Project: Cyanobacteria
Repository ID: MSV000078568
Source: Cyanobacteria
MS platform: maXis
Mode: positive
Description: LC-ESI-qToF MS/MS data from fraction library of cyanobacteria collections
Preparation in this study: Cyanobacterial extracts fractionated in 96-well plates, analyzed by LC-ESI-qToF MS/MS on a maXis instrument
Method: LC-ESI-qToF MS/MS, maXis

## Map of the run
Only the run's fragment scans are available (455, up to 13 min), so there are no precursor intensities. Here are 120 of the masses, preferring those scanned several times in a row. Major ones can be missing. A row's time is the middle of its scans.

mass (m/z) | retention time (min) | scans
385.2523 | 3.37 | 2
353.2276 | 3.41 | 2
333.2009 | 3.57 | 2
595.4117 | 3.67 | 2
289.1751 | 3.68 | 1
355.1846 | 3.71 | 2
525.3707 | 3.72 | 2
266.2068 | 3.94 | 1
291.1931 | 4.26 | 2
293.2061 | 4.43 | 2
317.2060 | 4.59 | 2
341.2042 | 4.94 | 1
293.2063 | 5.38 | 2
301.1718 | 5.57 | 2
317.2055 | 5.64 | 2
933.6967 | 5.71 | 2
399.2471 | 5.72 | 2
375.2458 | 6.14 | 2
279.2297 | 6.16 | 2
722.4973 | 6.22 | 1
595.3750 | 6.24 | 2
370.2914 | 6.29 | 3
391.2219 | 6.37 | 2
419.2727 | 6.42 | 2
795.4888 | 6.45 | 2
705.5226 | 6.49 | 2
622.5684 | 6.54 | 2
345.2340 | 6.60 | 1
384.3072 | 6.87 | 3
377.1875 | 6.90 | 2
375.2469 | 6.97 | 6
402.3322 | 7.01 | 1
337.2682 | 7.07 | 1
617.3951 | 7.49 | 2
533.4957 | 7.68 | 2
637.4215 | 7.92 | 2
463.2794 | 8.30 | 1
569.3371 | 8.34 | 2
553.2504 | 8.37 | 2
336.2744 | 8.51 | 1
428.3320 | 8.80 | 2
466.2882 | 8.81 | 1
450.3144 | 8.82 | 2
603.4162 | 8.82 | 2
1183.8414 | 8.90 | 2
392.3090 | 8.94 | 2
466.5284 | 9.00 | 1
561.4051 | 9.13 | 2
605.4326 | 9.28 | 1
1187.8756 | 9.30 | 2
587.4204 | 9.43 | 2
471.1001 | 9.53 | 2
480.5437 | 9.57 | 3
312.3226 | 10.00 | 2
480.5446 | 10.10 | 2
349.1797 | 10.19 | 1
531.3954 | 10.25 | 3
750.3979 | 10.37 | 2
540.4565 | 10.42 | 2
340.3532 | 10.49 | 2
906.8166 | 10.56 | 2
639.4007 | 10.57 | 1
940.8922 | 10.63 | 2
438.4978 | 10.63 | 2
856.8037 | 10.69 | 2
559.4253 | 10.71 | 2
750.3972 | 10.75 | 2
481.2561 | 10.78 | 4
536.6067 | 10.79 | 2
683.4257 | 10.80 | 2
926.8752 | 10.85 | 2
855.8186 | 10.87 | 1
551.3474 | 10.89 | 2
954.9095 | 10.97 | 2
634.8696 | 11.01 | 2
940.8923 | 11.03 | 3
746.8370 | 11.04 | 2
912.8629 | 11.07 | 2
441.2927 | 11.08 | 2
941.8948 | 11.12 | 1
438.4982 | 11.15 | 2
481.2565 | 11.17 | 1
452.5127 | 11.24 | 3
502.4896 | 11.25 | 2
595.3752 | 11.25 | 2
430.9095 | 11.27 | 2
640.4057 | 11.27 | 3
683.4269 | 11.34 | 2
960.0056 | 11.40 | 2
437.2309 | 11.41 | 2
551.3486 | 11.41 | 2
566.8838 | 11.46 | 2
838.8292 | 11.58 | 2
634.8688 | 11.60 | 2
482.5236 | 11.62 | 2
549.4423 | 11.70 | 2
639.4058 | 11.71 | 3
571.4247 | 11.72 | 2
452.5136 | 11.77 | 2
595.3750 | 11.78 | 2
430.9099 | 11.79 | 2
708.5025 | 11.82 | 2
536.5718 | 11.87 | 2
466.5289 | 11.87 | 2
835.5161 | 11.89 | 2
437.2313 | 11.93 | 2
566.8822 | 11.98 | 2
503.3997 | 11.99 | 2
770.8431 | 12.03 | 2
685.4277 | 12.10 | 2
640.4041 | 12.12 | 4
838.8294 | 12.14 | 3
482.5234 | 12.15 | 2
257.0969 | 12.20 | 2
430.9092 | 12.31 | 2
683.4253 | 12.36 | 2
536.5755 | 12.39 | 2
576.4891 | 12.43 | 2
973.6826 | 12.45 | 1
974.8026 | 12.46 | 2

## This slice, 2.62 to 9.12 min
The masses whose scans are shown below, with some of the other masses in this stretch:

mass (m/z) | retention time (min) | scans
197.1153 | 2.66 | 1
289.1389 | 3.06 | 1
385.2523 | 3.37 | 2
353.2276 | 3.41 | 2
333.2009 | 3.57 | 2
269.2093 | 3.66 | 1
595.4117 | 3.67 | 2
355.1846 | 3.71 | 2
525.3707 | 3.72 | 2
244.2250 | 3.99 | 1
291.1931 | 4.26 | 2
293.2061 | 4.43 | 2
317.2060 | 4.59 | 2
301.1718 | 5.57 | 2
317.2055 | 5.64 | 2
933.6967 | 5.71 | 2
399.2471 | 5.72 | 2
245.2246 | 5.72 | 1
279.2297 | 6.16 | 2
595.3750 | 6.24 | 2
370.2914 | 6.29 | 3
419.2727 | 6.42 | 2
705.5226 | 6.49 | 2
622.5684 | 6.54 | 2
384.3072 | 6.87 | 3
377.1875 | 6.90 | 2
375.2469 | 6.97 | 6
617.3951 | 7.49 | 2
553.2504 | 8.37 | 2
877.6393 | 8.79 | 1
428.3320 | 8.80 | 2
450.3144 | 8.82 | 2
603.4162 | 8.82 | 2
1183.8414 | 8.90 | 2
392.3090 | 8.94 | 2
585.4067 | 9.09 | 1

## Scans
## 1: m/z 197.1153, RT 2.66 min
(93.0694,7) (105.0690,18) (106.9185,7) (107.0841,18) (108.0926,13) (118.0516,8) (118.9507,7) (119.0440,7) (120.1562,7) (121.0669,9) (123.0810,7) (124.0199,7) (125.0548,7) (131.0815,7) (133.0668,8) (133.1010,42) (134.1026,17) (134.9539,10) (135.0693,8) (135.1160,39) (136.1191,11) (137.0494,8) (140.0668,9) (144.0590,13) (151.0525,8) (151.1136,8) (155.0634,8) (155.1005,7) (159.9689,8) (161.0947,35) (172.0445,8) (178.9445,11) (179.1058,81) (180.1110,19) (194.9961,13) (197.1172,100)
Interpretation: The ion is C11H17O3+. Estimated probability 0.97.
Peak assignments: 197.1172: precursor; 179.1058: C11H15O2+ loss of H2O; 161.0947: C11H13O+ loss of 2 H2O; 135.1160: C10H15+ loss of CH2O3; 133.1010: C10H13+ loss of CH2O2 + H2O; 123.0810: C8H11O+ loss of C3H6O2; 107.0841: C8H11+ loss of C3H6O3; 105.0690: C8H9+ loss of C3H8O3; 93.0694: C7H9+

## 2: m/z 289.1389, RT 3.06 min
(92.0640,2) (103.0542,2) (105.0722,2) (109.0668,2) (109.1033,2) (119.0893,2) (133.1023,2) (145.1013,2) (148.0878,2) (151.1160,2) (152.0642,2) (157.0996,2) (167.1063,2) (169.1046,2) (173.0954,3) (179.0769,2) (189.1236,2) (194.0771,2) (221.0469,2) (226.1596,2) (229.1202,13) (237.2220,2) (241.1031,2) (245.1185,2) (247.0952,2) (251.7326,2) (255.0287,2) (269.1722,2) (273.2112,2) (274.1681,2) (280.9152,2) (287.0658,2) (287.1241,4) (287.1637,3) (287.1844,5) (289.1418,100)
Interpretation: Ion formula probably C15H22NaO4+.

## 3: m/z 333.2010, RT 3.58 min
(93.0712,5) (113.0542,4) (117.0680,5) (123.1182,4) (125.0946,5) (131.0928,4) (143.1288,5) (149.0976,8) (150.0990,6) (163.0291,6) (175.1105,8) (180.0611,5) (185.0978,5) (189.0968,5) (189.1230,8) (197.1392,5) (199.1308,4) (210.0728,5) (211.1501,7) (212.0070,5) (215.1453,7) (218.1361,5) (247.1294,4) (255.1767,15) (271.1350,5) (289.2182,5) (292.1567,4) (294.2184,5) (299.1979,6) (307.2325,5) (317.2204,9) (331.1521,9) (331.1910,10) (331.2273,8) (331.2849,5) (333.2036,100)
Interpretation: Ion formula probably C18H30NaO4+. This ion alone may not settle the call.

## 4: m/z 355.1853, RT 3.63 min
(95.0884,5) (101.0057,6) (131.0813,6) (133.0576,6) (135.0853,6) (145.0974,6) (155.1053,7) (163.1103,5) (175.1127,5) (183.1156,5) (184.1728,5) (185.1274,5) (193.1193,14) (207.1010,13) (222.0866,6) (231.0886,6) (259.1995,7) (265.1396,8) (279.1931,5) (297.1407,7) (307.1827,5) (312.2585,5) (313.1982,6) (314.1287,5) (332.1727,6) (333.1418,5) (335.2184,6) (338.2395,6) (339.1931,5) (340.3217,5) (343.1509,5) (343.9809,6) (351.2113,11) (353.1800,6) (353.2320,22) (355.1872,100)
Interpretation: Ion formula probably C20H28NaO4+. This scan alone may not settle the call.

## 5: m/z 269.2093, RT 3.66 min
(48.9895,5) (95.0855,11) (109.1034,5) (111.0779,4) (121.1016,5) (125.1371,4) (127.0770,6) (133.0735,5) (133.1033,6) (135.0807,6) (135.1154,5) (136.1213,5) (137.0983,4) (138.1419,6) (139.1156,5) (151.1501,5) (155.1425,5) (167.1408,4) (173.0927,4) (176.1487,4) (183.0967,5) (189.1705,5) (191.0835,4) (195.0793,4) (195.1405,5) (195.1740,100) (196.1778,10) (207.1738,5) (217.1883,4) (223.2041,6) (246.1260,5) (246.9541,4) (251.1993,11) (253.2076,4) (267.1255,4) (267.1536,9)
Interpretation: Ion formula probably C16H29O3+. Estimated probability 0.59.
Peak assignments: 251.1993: C16H27O2+ loss of H2O; 223.2041: C15H27O+ loss of CH2O2; 207.1738: C14H23O+ loss of C2H6O2; 195.1740: C13H23O+ loss of C3H6O2; 155.1425: C10H19O+; 135.1154: C10H15+; 135.0807: C9H11O+; 127.0770: C7H11O2+; 121.1016: C9H13+; 95.0855: C7H11+

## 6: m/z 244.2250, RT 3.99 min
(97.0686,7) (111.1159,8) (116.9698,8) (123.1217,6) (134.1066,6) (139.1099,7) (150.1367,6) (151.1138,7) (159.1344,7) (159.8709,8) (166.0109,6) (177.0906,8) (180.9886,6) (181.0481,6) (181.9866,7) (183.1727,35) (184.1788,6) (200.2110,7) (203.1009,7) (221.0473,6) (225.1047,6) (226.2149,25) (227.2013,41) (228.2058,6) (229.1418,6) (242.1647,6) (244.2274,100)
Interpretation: Tentatively N-lauroylethanolamine, CCCCCCCCCCCC(=O)NCCO or a related isomer (C14H29NO2, [M+H]+).

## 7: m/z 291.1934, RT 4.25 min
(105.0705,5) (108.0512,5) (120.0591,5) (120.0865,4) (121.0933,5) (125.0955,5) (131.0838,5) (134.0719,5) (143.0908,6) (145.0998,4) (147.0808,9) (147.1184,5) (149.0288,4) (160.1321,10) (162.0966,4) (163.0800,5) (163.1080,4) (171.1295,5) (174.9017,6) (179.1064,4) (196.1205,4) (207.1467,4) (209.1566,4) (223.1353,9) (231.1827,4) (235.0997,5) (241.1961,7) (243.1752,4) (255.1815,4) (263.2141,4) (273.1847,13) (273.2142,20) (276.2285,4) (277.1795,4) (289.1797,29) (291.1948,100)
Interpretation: Ion formula probably C18H27O3+. This scan alone may not settle the call.

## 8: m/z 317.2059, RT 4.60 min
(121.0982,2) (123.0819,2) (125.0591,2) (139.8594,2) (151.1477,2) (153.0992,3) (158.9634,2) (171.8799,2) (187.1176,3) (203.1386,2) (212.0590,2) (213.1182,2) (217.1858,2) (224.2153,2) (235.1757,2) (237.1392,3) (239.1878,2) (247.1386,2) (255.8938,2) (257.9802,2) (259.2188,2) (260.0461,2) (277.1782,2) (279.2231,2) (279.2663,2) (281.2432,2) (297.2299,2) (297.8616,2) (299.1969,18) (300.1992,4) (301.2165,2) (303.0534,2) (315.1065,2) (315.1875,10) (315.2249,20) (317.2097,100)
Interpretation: Ion formula probably C18H30NaO3+. This ion alone may not settle the call.

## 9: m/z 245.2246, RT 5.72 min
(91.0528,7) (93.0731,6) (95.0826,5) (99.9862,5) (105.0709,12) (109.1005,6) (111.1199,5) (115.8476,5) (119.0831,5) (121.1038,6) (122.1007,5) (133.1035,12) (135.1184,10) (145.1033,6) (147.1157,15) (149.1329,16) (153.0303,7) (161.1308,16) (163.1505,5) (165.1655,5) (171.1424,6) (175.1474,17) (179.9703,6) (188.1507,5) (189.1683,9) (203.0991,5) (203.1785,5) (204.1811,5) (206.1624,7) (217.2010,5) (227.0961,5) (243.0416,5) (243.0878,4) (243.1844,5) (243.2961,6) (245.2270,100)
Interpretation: Ion formula probably C18H29+.

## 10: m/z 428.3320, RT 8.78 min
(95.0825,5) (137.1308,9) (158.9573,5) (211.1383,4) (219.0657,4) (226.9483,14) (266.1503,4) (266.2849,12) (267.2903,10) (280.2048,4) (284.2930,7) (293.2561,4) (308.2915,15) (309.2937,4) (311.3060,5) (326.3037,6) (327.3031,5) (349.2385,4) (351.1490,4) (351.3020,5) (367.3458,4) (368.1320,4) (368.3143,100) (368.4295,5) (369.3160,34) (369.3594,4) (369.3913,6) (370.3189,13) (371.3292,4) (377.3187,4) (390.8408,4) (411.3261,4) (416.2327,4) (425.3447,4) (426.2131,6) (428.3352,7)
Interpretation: Likely formula C24H45NO5 ([M+H]+, ion C24H46NO5+). Estimated probability 0.94.
Structure candidates for C24H45NO5 [M+H]+, most likely first: 41% [(2S,3R)-2-acetamido-3-acetyloxyoctadecyl] acetate, CCCCCCCCCCCCCCCC(OC(C)=O)C(COC(C)=O)NC(C)=O; 8% [2-acetamido-2-(acetyloxymethyl)heptadecyl] acetate, CCCCCCCCCCCCCCCC(COC(C)=O)(COC(C)=O)NC(C)=O; 6% CC(=O)NC(CCC(C)CCCC(C)CCCC(C)C)(COC(C)=O)COC(C)=O; 45% other
Peak assignments: 428.3352: precursor; 368.3143: C22H42NO3+ loss of C2H4O2; 326.3037: C20H40NO2+; 308.2915: C20H38NO+; 284.2930: C18H38NO+; 266.2849: C18H36N+; 137.1308: C10H17+

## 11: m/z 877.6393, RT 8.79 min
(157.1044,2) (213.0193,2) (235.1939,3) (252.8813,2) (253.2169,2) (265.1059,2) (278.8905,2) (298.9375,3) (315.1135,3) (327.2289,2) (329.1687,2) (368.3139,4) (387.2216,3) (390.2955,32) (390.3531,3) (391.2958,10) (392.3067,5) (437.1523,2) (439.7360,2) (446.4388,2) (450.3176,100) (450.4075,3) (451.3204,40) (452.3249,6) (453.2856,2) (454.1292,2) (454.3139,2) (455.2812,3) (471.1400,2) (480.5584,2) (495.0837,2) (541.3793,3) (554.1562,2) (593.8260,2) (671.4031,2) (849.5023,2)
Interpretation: Elutes with scan 10, and together they fit one molecule, C24H45NO5, as [M+H]+ there and [2M+Na]+ here. So this ion is probably C48H90N2NaO10+.

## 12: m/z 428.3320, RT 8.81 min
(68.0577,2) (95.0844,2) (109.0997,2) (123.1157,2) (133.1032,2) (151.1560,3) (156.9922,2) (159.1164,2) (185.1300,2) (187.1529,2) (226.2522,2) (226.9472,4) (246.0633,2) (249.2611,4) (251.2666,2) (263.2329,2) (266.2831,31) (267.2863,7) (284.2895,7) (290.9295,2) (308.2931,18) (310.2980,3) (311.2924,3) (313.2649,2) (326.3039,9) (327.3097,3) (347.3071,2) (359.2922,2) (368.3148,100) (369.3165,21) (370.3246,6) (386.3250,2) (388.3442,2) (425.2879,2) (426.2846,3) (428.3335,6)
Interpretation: Likely formula C24H45NO5 ([M+H]+, ion C24H46NO5+). Estimated probability 0.96.
Structure candidates for C24H45NO5 [M+H]+, most likely first: 41% [(2S,3R)-2-acetamido-3-acetyloxyoctadecyl] acetate, CCCCCCCCCCCCCCCC(OC(C)=O)C(COC(C)=O)NC(C)=O; 8% [2-acetamido-2-(acetyloxymethyl)heptadecyl] acetate, CCCCCCCCCCCCCCCC(COC(C)=O)(COC(C)=O)NC(C)=O; 6% CC(=O)NC(CCC(C)CCCC(C)CCCC(C)C)(COC(C)=O)COC(C)=O; 45% other
Peak assignments: 428.3335: precursor; 368.3148: C22H42NO3+ loss of C2H4O2; 326.3039: C20H40NO2+; 308.2931: C20H38NO+; 266.2831: C18H36N+

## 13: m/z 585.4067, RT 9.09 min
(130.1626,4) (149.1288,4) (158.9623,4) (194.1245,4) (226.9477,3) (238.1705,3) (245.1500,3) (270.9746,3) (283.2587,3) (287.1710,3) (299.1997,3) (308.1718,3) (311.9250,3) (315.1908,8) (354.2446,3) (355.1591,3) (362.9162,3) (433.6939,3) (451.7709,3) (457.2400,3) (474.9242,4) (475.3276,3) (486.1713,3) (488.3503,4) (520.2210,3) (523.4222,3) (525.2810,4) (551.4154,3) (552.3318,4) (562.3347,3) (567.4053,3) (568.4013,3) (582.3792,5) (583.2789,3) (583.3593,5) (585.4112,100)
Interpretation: Ion formula probably C31H57N2O8+. This scan alone may not settle the call.

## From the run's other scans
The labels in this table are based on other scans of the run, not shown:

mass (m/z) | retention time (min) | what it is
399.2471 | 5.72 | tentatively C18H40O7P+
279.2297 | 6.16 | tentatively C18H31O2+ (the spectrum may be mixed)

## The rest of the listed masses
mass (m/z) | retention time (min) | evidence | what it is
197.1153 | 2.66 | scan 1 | C11H17O3+
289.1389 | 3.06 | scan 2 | tentatively C15H22NaO4+
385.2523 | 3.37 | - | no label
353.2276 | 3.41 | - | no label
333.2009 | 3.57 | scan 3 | tentatively C18H30NaO4+
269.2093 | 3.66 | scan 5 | tentatively C16H29O3+
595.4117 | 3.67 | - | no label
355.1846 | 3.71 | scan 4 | tentatively C20H28NaO4+
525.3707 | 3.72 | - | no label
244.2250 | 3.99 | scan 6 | tentatively N-lauroylethanolamine or an isomer, C14H29NO2 [M+H]+
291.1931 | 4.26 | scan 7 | tentatively C18H27O3+
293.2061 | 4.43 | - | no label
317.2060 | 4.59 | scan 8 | tentatively C18H30NaO3+
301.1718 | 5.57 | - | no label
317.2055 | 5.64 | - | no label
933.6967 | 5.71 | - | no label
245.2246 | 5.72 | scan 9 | tentatively C18H29+
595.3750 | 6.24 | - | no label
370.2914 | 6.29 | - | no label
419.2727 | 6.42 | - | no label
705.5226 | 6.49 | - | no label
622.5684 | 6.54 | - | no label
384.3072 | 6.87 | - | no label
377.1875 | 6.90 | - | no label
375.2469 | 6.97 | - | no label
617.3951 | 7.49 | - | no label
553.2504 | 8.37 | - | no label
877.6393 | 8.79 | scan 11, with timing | probably [2M+Na]+ of the molecule that gives 428.3320 (C24H45NO5)
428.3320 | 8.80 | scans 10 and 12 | probably C24H45NO5 [M+H]+
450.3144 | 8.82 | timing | probably [M+Na]+ of the molecule that gives 428.3320 (C24H45NO5)
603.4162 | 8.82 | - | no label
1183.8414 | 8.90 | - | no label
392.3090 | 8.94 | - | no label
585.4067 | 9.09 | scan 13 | tentatively C31H57N2O8+

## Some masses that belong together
- At 8.80 min, 3 masses probably come from one molecule, C24H45NO5: 428.3320 [M+H]+, 450.3144 [M+Na]+ and 877.6393 [2M+Na]+.